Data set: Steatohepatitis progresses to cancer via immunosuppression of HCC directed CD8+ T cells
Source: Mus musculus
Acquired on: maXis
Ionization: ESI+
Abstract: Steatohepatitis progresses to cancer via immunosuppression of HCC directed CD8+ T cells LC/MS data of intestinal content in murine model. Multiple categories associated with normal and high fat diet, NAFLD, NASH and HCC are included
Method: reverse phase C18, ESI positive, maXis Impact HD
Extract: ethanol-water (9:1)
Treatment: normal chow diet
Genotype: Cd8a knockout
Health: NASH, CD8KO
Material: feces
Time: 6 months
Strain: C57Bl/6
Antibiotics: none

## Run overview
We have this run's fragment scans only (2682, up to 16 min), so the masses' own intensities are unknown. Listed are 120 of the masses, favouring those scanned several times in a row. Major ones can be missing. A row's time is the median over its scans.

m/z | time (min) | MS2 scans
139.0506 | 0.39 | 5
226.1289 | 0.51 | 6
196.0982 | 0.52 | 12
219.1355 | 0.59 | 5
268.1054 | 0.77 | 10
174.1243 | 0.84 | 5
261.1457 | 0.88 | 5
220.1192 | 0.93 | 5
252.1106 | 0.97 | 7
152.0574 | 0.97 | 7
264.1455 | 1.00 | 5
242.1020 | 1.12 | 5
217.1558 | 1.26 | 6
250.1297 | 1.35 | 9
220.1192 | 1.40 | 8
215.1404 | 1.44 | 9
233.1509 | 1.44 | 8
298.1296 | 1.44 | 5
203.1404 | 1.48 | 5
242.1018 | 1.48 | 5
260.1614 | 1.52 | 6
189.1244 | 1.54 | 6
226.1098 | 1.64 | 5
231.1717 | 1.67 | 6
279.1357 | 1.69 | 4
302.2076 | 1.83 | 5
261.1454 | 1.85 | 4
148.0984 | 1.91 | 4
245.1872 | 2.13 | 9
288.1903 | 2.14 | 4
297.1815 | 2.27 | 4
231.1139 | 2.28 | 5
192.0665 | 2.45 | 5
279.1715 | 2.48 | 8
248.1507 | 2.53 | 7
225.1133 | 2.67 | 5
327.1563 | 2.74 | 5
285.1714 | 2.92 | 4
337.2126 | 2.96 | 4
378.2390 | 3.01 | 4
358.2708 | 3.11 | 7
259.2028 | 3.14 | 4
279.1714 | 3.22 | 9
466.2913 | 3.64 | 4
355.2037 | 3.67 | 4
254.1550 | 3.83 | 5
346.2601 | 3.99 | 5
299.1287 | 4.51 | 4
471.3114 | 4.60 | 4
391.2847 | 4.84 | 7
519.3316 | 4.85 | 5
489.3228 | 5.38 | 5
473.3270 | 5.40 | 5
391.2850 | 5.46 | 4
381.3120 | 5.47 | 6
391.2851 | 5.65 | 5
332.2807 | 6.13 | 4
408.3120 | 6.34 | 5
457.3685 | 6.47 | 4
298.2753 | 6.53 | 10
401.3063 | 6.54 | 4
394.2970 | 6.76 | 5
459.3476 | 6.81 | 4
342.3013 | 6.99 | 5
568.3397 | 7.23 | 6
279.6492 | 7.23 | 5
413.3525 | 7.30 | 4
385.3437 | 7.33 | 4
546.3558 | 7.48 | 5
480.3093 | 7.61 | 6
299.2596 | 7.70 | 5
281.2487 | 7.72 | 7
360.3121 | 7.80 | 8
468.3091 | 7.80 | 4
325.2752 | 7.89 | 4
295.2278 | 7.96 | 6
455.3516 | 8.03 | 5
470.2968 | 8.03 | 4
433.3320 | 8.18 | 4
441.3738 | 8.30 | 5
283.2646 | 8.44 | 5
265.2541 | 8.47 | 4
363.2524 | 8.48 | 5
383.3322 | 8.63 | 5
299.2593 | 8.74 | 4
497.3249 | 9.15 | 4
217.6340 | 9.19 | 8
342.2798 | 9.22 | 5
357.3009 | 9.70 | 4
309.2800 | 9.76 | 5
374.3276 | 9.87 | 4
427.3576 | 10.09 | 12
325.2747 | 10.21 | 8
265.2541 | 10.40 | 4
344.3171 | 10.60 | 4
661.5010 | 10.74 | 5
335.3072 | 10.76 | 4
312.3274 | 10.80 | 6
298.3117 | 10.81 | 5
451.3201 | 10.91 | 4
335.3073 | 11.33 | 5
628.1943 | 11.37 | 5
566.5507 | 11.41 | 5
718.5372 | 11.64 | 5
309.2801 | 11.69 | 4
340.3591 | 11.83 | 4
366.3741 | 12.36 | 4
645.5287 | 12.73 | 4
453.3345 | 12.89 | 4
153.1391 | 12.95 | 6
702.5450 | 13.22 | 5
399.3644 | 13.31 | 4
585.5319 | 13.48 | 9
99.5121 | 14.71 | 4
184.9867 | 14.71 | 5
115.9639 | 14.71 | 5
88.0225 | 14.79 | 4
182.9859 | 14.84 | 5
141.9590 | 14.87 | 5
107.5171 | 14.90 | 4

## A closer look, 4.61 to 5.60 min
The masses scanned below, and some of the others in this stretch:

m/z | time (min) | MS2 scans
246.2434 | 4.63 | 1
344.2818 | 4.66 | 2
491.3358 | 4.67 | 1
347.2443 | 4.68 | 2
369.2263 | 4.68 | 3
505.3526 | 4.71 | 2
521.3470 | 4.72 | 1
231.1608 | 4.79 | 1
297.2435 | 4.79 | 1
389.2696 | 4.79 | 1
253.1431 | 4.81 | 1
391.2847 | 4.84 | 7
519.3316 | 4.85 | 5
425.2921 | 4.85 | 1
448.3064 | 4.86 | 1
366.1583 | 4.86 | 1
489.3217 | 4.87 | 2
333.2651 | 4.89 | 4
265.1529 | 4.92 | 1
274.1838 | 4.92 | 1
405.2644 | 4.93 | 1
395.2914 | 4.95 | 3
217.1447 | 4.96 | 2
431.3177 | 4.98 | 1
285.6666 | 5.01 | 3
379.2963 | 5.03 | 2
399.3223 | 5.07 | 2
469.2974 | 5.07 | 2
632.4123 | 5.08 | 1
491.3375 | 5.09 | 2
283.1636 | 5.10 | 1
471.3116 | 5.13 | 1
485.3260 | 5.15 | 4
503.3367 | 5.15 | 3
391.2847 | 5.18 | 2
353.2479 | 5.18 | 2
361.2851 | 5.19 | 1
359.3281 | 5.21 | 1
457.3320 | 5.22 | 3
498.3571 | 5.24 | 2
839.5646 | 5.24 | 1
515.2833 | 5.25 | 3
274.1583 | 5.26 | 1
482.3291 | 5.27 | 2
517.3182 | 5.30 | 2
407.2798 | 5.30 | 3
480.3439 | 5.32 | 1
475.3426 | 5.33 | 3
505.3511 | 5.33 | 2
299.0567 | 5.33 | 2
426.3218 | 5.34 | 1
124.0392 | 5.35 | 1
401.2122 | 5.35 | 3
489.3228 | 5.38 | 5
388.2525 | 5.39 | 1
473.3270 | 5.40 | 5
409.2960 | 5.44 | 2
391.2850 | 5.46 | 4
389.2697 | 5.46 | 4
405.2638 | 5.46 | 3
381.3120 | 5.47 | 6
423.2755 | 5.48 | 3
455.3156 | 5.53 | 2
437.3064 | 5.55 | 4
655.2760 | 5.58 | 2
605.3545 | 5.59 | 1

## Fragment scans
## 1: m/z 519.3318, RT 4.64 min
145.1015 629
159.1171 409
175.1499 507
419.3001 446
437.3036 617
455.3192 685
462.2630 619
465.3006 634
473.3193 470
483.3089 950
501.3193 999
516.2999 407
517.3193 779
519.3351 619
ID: Ion formula C30H47O7+; adduct and structure open. Confidence 0.93.
Assigned peaks:
m/z 519.3351 C30H47O7+ (precursor)
m/z 501.3193 C30H45O6+ loss of H2O
m/z 483.3089 C30H43O5+ loss of 2 H2O
m/z 465.3006 C30H41O4+ loss of 3 H2O
m/z 455.3192 C29H43O4+ loss of CH2O2 + H2O
m/z 437.3036 C29H41O3+
m/z 419.3001 C22H43O7+
m/z 175.1499 C13H19+
m/z 159.1171 C12H15+
m/z 145.1015 C11H13+

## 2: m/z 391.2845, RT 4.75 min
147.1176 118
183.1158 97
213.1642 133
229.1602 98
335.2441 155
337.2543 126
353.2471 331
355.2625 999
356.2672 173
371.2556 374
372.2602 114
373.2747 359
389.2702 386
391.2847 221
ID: Ion formula C24H39O4+; adduct and structure open. Confidence 1.00. Likely class: Steroids and steroid derivatives.
Assigned peaks:
m/z 391.2847 C24H39O4+ (precursor)
m/z 373.2747 C24H37O3+ loss of H2O
m/z 355.2625 C24H35O2+ loss of 2 H2O
m/z 337.2543 C24H33O+ loss of 3 H2O
m/z 229.1602 C16H21O+
m/z 213.1642 C16H21+
m/z 183.1158 C14H15+
m/z 147.1176 C11H15+

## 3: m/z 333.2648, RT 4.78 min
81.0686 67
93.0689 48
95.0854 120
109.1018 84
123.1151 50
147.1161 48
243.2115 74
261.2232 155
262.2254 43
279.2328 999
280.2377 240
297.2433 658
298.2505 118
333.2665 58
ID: Likely formula C18H36O5 ([M+H]+, ion C18H37O5+). Confidence 0.98.
Assigned peaks:
m/z 333.2665 C18H37O5+ (precursor)
m/z 297.2433 C18H33O3+ loss of 2 H2O
m/z 279.2328 C18H31O2+ loss of 3 H2O
m/z 261.2232 C18H29O+
m/z 243.2115 C18H27+
m/z 147.1161 C11H15+
m/z 109.1018 C8H13+
m/z 95.0854 C7H11+
m/z 93.0689 C7H9+

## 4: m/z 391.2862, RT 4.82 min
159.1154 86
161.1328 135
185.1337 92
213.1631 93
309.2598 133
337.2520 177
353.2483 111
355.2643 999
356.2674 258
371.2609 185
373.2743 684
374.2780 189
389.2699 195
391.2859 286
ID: Ion formula C24H39O4+; adduct and structure open. Confidence 1.00. Likely class: Steroids and steroid derivatives.
Assigned peaks:
m/z 391.2859 C24H39O4+ (precursor)
m/z 373.2743 C24H37O3+ loss of H2O
m/z 355.2643 C24H35O2+ loss of 2 H2O
m/z 337.2520 C24H33O+ loss of 3 H2O
m/z 309.2598 C23H33+
m/z 213.1631 C16H21+
m/z 185.1337 C14H17+
m/z 161.1328 C12H17+

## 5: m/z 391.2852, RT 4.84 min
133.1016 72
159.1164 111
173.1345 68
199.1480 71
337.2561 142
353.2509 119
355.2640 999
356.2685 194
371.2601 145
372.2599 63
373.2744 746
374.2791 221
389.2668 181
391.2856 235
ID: Ion formula C24H39O4+; adduct and structure open. Confidence 1.00. Likely class: Steroids and steroid derivatives.
Assigned peaks:
m/z 391.2856 C24H39O4+ (precursor)
m/z 373.2744 C24H37O3+ loss of H2O
m/z 355.2640 C24H35O2+ loss of 2 H2O
m/z 337.2561 C24H33O+ loss of 3 H2O
m/z 199.1480 C15H19+
m/z 159.1164 C12H15+
m/z 133.1016 C10H13+

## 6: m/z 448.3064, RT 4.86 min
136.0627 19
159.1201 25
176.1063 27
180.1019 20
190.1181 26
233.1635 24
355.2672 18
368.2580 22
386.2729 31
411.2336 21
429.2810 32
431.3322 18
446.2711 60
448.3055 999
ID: Best ion formula, uncertain: C26H42NO5+. A better scan would help confirm this.

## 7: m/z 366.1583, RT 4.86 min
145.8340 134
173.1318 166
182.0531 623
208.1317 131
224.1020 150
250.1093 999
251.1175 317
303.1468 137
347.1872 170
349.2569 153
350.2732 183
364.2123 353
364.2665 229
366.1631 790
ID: Ion formula C16H24N5O3S+; adduct and structure open. A better scan would help confirm this.

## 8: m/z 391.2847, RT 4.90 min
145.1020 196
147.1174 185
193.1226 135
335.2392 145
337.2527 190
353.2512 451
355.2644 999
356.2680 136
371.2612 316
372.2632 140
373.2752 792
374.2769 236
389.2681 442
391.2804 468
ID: Ion formula C24H39O4+; adduct and structure open. Confidence 1.00.
Assigned peaks:
m/z 373.2752 C24H37O3+ loss of H2O
m/z 355.2644 C24H35O2+ loss of 2 H2O
m/z 337.2527 C24H33O+ loss of 3 H2O
m/z 193.1226 C12H17O2+
m/z 147.1174 C11H15+
m/z 145.1020 C11H13+

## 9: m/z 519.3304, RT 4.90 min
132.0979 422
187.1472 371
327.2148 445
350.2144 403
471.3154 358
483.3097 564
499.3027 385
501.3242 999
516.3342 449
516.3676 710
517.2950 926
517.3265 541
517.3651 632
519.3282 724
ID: Ion formula C30H47O7+; adduct and structure open. A better scan would help confirm this.

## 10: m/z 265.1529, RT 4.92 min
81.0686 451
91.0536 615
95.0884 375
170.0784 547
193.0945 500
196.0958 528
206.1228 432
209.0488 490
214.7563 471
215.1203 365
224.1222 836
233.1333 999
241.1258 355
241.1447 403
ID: No confident formula. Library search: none.

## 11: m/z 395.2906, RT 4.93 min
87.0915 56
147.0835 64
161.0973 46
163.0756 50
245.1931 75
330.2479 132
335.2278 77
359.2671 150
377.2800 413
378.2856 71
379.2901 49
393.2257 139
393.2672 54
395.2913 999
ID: Best ion formula, uncertain: C22H39N2O4+. A better scan would help confirm this. Confidence 0.87.
Assigned peaks:
m/z 395.2913 C22H39N2O4+ (precursor)
m/z 377.2800 C22H37N2O3+ loss of H2O
m/z 359.2671 C22H35N2O2+ loss of 2 H2O
m/z 163.0756 C10H11O2+
m/z 161.0973 C11H13O+
m/z 87.0915 C4H11N2+

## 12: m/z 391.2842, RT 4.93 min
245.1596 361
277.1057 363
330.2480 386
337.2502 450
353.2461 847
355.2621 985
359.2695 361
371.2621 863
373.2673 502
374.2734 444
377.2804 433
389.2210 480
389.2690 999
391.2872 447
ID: Ion formula C24H39O4+; adduct and structure open. Some main peaks are unassigned, so the spectrum may be mixed.

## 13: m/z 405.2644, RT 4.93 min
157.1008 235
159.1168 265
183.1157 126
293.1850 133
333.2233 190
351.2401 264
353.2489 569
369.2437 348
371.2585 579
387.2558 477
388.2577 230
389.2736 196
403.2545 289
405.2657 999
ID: Likely formula C24H36O5 ([M+H]+, ion C24H37O5+).

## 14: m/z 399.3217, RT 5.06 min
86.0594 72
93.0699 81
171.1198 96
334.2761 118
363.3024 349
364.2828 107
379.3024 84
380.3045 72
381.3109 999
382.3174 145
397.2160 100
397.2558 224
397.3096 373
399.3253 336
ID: Best ion formula, uncertain: C22H43N2O4+. Confidence 0.59.
Assigned peaks:
m/z 399.3253 C22H43N2O4+ (precursor)
m/z 381.3109 C22H41N2O3+ loss of H2O
m/z 364.2828 C22H38NO3+ loss of H2O + NH3
m/z 363.3024 C22H39N2O2+ loss of 2 H2O
m/z 334.2761 C21H36NO2+
m/z 93.0699 C7H9+
m/z 86.0594 C4H8NO+

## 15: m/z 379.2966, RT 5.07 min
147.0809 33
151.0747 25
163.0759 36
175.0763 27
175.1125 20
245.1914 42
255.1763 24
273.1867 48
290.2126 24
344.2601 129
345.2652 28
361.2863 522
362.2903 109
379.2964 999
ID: Likely formula C22H38N2O3 ([M+H]+, ion C22H39N2O3+). Confidence 0.80.
Assigned peaks:
m/z 379.2964 C22H39N2O3+ (precursor)
m/z 361.2863 C22H37N2O2+ loss of H2O
m/z 344.2601 C22H34NO2+ loss of H2O + NH3
m/z 290.2126 C18H28NO2+ loss of C4H11NO
m/z 245.1914 C17H25O+
m/z 175.0763 C11H11O2+
m/z 163.0759 C10H11O2+
m/z 151.0747 C9H11O2+
m/z 147.0809 C10H11O+

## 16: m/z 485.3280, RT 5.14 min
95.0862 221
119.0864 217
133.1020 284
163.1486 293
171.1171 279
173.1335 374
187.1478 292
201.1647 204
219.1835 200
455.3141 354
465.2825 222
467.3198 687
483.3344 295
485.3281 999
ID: Ion formula C30H45O5+; adduct and structure open. Confidence 0.95.
Assigned peaks:
m/z 485.3281 C30H45O5+ (precursor)
m/z 467.3198 C30H43O4+ loss of H2O
m/z 455.3141 C29H43O4+ loss of CH2O
m/z 201.1647 C15H21+
m/z 187.1478 C14H19+
m/z 173.1335 C13H17+
m/z 171.1171 C13H15+
m/z 163.1486 C12H19+
m/z 133.1020 C10H13+
m/z 119.0864 C9H11+
m/z 95.0862 C7H11+

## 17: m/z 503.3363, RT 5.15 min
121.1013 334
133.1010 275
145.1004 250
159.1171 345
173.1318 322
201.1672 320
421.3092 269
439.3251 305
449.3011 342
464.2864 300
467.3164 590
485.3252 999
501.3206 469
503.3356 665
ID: Ion formula C30H47O6+; adduct and structure open. Confidence 0.96.
Assigned peaks:
m/z 503.3356 C30H47O6+ (precursor)
m/z 485.3252 C30H45O5+ loss of H2O
m/z 467.3164 C30H43O4+ loss of 2 H2O
m/z 439.3251 C29H43O3+ loss of CH2O2 + H2O
m/z 421.3092 C29H41O2+
m/z 173.1318 C13H17+
m/z 159.1171 C12H15+
m/z 145.1004 C11H13+
m/z 133.1010 C10H13+
m/z 121.1013 C9H13+

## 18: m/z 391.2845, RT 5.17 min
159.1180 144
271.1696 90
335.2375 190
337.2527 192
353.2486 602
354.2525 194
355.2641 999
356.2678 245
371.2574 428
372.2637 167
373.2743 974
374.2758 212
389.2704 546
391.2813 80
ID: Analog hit: a known compound | CCC(CO)OC(=O)CCC(C)C1CCC2C3C(=O)CC4CC(O)CCC4(C)C3CC(O)C12C | [M+H]+ | delta -88.0524 | -C4H8O2. 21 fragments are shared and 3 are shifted. Likely C24H38O4, observed as [M+H]+. The scaffold is a hypothesis.
Assigned peaks:
m/z 391.2813 C24H39O4+ (precursor)
m/z 373.2743 C24H37O3+ loss of H2O
m/z 355.2641 C24H35O2+ loss of 2 H2O
m/z 337.2527 C24H33O+ loss of 3 H2O
m/z 159.1180 C12H15+

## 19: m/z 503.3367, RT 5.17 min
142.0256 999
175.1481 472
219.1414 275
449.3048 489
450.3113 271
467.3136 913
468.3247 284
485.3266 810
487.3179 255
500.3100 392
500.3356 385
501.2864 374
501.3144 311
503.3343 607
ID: Ion formula C30H47O6+; adduct and structure open. Confidence 0.97.
Assigned peaks:
m/z 503.3343 C30H47O6+ (precursor)
m/z 485.3266 C30H45O5+ loss of H2O
m/z 467.3136 C30H43O4+ loss of 2 H2O
m/z 449.3048 C30H41O3+ loss of 3 H2O
m/z 175.1481 C13H19+

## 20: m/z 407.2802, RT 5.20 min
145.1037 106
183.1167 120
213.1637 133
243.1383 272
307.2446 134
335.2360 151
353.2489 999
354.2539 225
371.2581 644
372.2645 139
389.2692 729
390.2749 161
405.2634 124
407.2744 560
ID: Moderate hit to 3-alpha-7-beta-12-keto, CC(CCC(=O)O)C1CCC2C3C(O)CC4CC(O)CCC4(C)C3CC(=O)C12C; C24H38O5 as [M+H]+. The formula is firmer than the structure.
Assigned peaks:
m/z 389.2692 C24H37O4+ loss of H2O
m/z 371.2581 C24H35O3+ loss of 2 H2O
m/z 353.2489 C24H33O2+ loss of 3 H2O
m/z 335.2360 C24H31O+
m/z 307.2446 C23H31+
m/z 213.1637 C16H21+
m/z 183.1167 C14H15+

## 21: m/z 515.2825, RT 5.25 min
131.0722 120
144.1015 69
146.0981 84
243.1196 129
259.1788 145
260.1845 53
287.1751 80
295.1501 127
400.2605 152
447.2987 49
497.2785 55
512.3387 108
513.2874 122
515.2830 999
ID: No confident formula. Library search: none.

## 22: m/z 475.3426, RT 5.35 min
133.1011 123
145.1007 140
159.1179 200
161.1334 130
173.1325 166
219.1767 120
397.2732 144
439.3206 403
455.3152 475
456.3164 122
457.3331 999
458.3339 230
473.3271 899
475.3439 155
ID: Ion formula C29H47O5+; adduct and structure open. Confidence 0.99.
Assigned peaks:
m/z 475.3439 C29H47O5+ (precursor)
m/z 457.3331 C29H45O4+ loss of H2O
m/z 439.3206 C29H43O3+ loss of 2 H2O
m/z 397.2732 C26H37O3+
m/z 219.1767 C15H23O+
m/z 173.1325 C13H17+
m/z 161.1334 C12H17+
m/z 159.1179 C12H15+
m/z 145.1007 C11H13+
m/z 133.1011 C10H13+

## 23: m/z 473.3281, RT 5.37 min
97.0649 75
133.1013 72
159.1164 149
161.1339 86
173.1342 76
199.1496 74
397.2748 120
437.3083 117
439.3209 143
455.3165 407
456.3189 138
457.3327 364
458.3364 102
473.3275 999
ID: Ion formula C29H45O5+; adduct and structure open. Confidence 0.98.
Assigned peaks:
m/z 473.3275 C29H45O5+ (precursor)
m/z 455.3165 C29H43O4+ loss of H2O
m/z 437.3083 C29H41O3+ loss of 2 H2O
m/z 397.2748 C26H37O3+ loss of C3H8O2
m/z 199.1496 C15H19+
m/z 173.1342 C13H17+
m/z 161.1339 C12H17+
m/z 159.1164 C12H15+
m/z 133.1013 C10H13+
m/z 97.0649 C6H9O+

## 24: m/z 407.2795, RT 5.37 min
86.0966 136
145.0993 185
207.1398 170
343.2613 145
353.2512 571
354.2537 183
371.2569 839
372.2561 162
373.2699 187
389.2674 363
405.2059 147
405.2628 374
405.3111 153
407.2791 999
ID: Level 4: C24H39O5+.
Assigned peaks:
m/z 407.2791 C24H39O5+ (precursor)
m/z 389.2674 C24H37O4+ loss of H2O
m/z 371.2569 C24H35O3+ loss of 2 H2O
m/z 353.2512 C24H33O2+ loss of 3 H2O
m/z 343.2613 C23H35O2+ loss of CH2O2 + H2O
m/z 207.1398 C13H19O2+

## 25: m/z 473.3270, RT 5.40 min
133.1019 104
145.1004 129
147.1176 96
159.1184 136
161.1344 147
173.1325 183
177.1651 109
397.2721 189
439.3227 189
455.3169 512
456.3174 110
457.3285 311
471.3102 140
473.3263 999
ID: Best ion formula, uncertain: C29H45O5+. Confidence 0.76.
Assigned peaks:
m/z 473.3263 C29H45O5+ (precursor)
m/z 455.3169 C29H43O4+ loss of H2O
m/z 397.2721 C26H37O3+ loss of C3H8O2
m/z 177.1651 C13H21+
m/z 173.1325 C13H17+
m/z 159.1184 C12H15+
m/z 147.1176 C11H15+
m/z 145.1004 C11H13+
m/z 133.1019 C10H13+

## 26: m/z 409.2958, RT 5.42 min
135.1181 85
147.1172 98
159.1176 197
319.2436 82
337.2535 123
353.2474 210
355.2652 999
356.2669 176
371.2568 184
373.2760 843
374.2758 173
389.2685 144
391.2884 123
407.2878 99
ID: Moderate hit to Muricholic acid, CC(CCC(=O)O)C1CCC2C3C(O)C(O)C4CC(O)CCC4(C)C3CCC12C; C24H40O5 as [M+H]+. The formula is firmer than the structure.
Assigned peaks:
m/z 391.2884 C24H39O4+ loss of H2O
m/z 373.2760 C24H37O3+ loss of 2 H2O
m/z 355.2652 C24H35O2+ loss of 3 H2O
m/z 337.2535 C24H33O+
m/z 319.2436 C24H31+
m/z 159.1176 C12H15+
m/z 147.1172 C11H15+

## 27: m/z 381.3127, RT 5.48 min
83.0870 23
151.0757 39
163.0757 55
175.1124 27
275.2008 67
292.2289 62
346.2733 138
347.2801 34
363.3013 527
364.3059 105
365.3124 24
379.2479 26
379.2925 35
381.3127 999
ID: Best ion formula, uncertain: C22H41N2O3+. Confidence 0.82.
Assigned peaks:
m/z 381.3127 C22H41N2O3+ (precursor)
m/z 363.3013 C22H39N2O2+ loss of H2O
m/z 346.2733 C22H36NO2+ loss of H2O + NH3
m/z 292.2289 C18H30NO2+ loss of C4H11NO
m/z 175.1124 C12H15O+
m/z 163.0757 C10H11O2+
m/z 151.0757 C9H11O2+
m/z 83.0870 C6H11+

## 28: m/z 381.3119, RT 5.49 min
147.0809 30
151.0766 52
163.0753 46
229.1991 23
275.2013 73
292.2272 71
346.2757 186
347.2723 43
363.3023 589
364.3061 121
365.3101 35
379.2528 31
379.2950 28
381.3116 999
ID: Best ion formula, uncertain: C22H41N2O3+. Confidence 0.82.
Assigned peaks:
m/z 381.3116 C22H41N2O3+ (precursor)
m/z 363.3023 C22H39N2O2+ loss of H2O
m/z 347.2723 C21H35N2O2+
m/z 346.2757 C22H36NO2+ loss of H2O + NH3
m/z 292.2272 C18H30NO2+ loss of C4H11NO
m/z 163.0753 C10H11O2+
m/z 151.0766 C9H11O2+
m/z 147.0809 C10H11O+

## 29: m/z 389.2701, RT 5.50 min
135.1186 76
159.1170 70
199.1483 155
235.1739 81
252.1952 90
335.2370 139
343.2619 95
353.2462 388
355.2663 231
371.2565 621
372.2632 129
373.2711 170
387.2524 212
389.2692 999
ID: Ion formula C24H37O4+; adduct and structure open. Confidence 0.97.
Ranked candidates for C24H36O4 [M+H]+:
3beta-Hydroxy-7-oxochol-5-en-24-oic Acid, CC(CCC(=O)O)C1CCC2C3C(=O)C=C4CC(O)CCC4(C)C3CCC12C (5%)
3,6-Diketocholanic acid, CC(CCC(=O)O)C1CCC2C3CC(=O)C4CC(=O)CCC4(C)C3CCC12C (5%)
3beta-Hydroxy-19-oxochol-5-en-24-oic Acid, CC(CCC(=O)O)C1CCC2C3CC=C4CC(O)CCC4(C=O)C3CCC12C (3%)
not listed (87%)
Assigned peaks:
m/z 389.2692 C24H37O4+ (precursor)
m/z 371.2565 C24H35O3+ loss of H2O
m/z 353.2462 C24H33O2+ loss of 2 H2O
m/z 343.2619 C23H35O2+ loss of CH2O2
m/z 335.2370 C24H31O+ loss of 3 H2O
m/z 199.1483 C15H19+
m/z 159.1170 C12H15+

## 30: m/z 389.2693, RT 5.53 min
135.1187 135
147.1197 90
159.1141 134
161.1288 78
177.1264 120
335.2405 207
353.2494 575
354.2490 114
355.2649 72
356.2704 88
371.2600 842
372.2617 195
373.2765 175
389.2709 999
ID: Ion formula C24H37O4+; adduct and structure open. Confidence 1.00.
Assigned peaks:
m/z 389.2709 C24H37O4+ (precursor)
m/z 371.2600 C24H35O3+ loss of H2O
m/z 353.2494 C24H33O2+ loss of 2 H2O
m/z 335.2405 C24H31O+ loss of 3 H2O
m/z 177.1264 C12H17O+

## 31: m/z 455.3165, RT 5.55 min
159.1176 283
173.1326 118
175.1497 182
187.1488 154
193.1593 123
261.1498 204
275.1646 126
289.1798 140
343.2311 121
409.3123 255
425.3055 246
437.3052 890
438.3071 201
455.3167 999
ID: Ion formula C29H43O4+; adduct and structure open. Confidence 1.00.
Assigned peaks:
m/z 455.3167 C29H43O4+ (precursor)
m/z 437.3052 C29H41O3+ loss of H2O
m/z 425.3055 C28H41O3+ loss of CH2O
m/z 409.3123 C28H41O2+ loss of CH2O2
m/z 289.1798 C18H25O3+
m/z 275.1646 C17H23O3+
m/z 261.1498 C16H21O3+
m/z 193.1593 C13H21O+
m/z 187.1488 C14H19+
m/z 175.1497 C13H19+
m/z 173.1326 C13H17+
m/z 159.1176 C12H15+

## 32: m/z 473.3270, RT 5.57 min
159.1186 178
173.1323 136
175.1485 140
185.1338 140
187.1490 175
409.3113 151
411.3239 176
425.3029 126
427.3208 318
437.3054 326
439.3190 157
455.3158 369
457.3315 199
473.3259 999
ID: Ion formula C29H45O5+; adduct and structure open. Confidence 1.00.
Assigned peaks:
m/z 473.3259 C29H45O5+ (precursor)
m/z 455.3158 C29H43O4+ loss of H2O
m/z 437.3054 C29H41O3+ loss of 2 H2O
m/z 427.3208 C28H43O3+ loss of CH2O2
m/z 425.3029 C28H41O3+ loss of CH4O2
m/z 411.3239 C28H43O2+ loss of CH2O3
m/z 409.3113 C28H41O2+ loss of CH2O2 + H2O
m/z 187.1490 C14H19+
m/z 185.1338 C14H17+
m/z 175.1485 C13H19+
m/z 173.1323 C13H17+

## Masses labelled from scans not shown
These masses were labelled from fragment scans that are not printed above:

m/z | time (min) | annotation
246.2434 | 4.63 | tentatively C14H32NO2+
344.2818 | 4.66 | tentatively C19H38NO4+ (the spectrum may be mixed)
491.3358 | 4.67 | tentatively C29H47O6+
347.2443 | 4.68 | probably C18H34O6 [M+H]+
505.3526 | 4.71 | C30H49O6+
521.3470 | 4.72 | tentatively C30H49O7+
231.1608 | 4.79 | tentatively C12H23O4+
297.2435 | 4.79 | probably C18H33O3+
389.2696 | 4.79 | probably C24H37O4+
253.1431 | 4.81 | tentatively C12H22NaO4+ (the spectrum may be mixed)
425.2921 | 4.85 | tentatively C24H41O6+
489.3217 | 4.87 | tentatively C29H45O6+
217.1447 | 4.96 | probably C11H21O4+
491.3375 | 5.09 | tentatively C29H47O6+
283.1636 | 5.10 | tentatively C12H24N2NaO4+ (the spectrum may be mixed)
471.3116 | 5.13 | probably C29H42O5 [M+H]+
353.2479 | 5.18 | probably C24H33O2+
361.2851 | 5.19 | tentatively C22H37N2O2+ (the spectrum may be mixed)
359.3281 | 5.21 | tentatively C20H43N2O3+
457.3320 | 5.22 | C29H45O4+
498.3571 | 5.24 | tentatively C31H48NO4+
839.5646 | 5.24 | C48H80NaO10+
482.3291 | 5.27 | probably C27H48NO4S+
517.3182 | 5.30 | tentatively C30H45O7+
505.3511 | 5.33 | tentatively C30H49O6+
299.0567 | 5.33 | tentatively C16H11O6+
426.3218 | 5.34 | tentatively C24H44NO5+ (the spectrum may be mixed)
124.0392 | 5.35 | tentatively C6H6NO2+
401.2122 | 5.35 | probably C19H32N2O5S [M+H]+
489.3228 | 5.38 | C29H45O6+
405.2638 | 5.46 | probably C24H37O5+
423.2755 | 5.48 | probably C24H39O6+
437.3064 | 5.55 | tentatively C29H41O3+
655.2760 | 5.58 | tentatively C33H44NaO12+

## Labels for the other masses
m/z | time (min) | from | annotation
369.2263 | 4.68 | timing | probably [M+Na]+ of the molecule that gives 347.2443 (C18H34O6)
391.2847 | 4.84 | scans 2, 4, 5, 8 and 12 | C24H39O4+
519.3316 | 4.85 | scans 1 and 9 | C30H47O7+
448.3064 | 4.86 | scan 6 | tentatively C26H42NO5+
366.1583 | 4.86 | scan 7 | probably C16H24N5O3S+
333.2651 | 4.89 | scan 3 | probably C18H36O5 [M+H]+
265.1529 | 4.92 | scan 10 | unassigned
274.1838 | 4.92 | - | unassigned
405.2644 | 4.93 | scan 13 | probably C24H36O5 [M+H]+
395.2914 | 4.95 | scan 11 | tentatively C22H39N2O4+
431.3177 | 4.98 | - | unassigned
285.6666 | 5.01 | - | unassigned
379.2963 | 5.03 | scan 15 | probably C22H38N2O3 [M+H]+
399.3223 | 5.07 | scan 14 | tentatively C22H43N2O4+
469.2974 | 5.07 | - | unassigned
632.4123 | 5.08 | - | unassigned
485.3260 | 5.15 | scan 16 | C30H45O5+
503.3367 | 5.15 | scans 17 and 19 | C30H47O6+
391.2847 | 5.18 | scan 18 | probably C24H38O4 [M+H]+
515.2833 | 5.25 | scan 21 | unassigned
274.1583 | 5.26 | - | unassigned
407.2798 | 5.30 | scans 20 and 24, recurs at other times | tentatively 3-alpha-7-beta-12-keto or an isomer, C24H38O5 [M+H]+ (perhaps background, or a peak's tail)
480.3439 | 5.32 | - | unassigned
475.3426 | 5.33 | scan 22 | C29H47O5+
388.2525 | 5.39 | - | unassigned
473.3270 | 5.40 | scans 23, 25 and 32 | C29H45O5+
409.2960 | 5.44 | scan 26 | tentatively Muricholic acid or an isomer, C24H40O5 [M+H]+
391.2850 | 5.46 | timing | probably [M+H-H2O]+ of the molecule that gives 409.2960 (tentatively Muricholic acid or an isomer)
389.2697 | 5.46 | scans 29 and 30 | C24H37O4+
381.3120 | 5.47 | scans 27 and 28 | tentatively C22H41N2O3+
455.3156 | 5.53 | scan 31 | C29H43O4+
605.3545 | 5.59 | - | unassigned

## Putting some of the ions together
- At 4.68 min, 2 masses probably come from one molecule, C18H34O6: 347.2443 [M+H]+ and 369.2263 [M+Na]+.
- At 5.44 min, 2 masses probably come from one molecule, tentatively Muricholic acid or an isomer (C24H40O5): 409.2960 [M+H]+ and 391.2850 [M+H-H2O]+.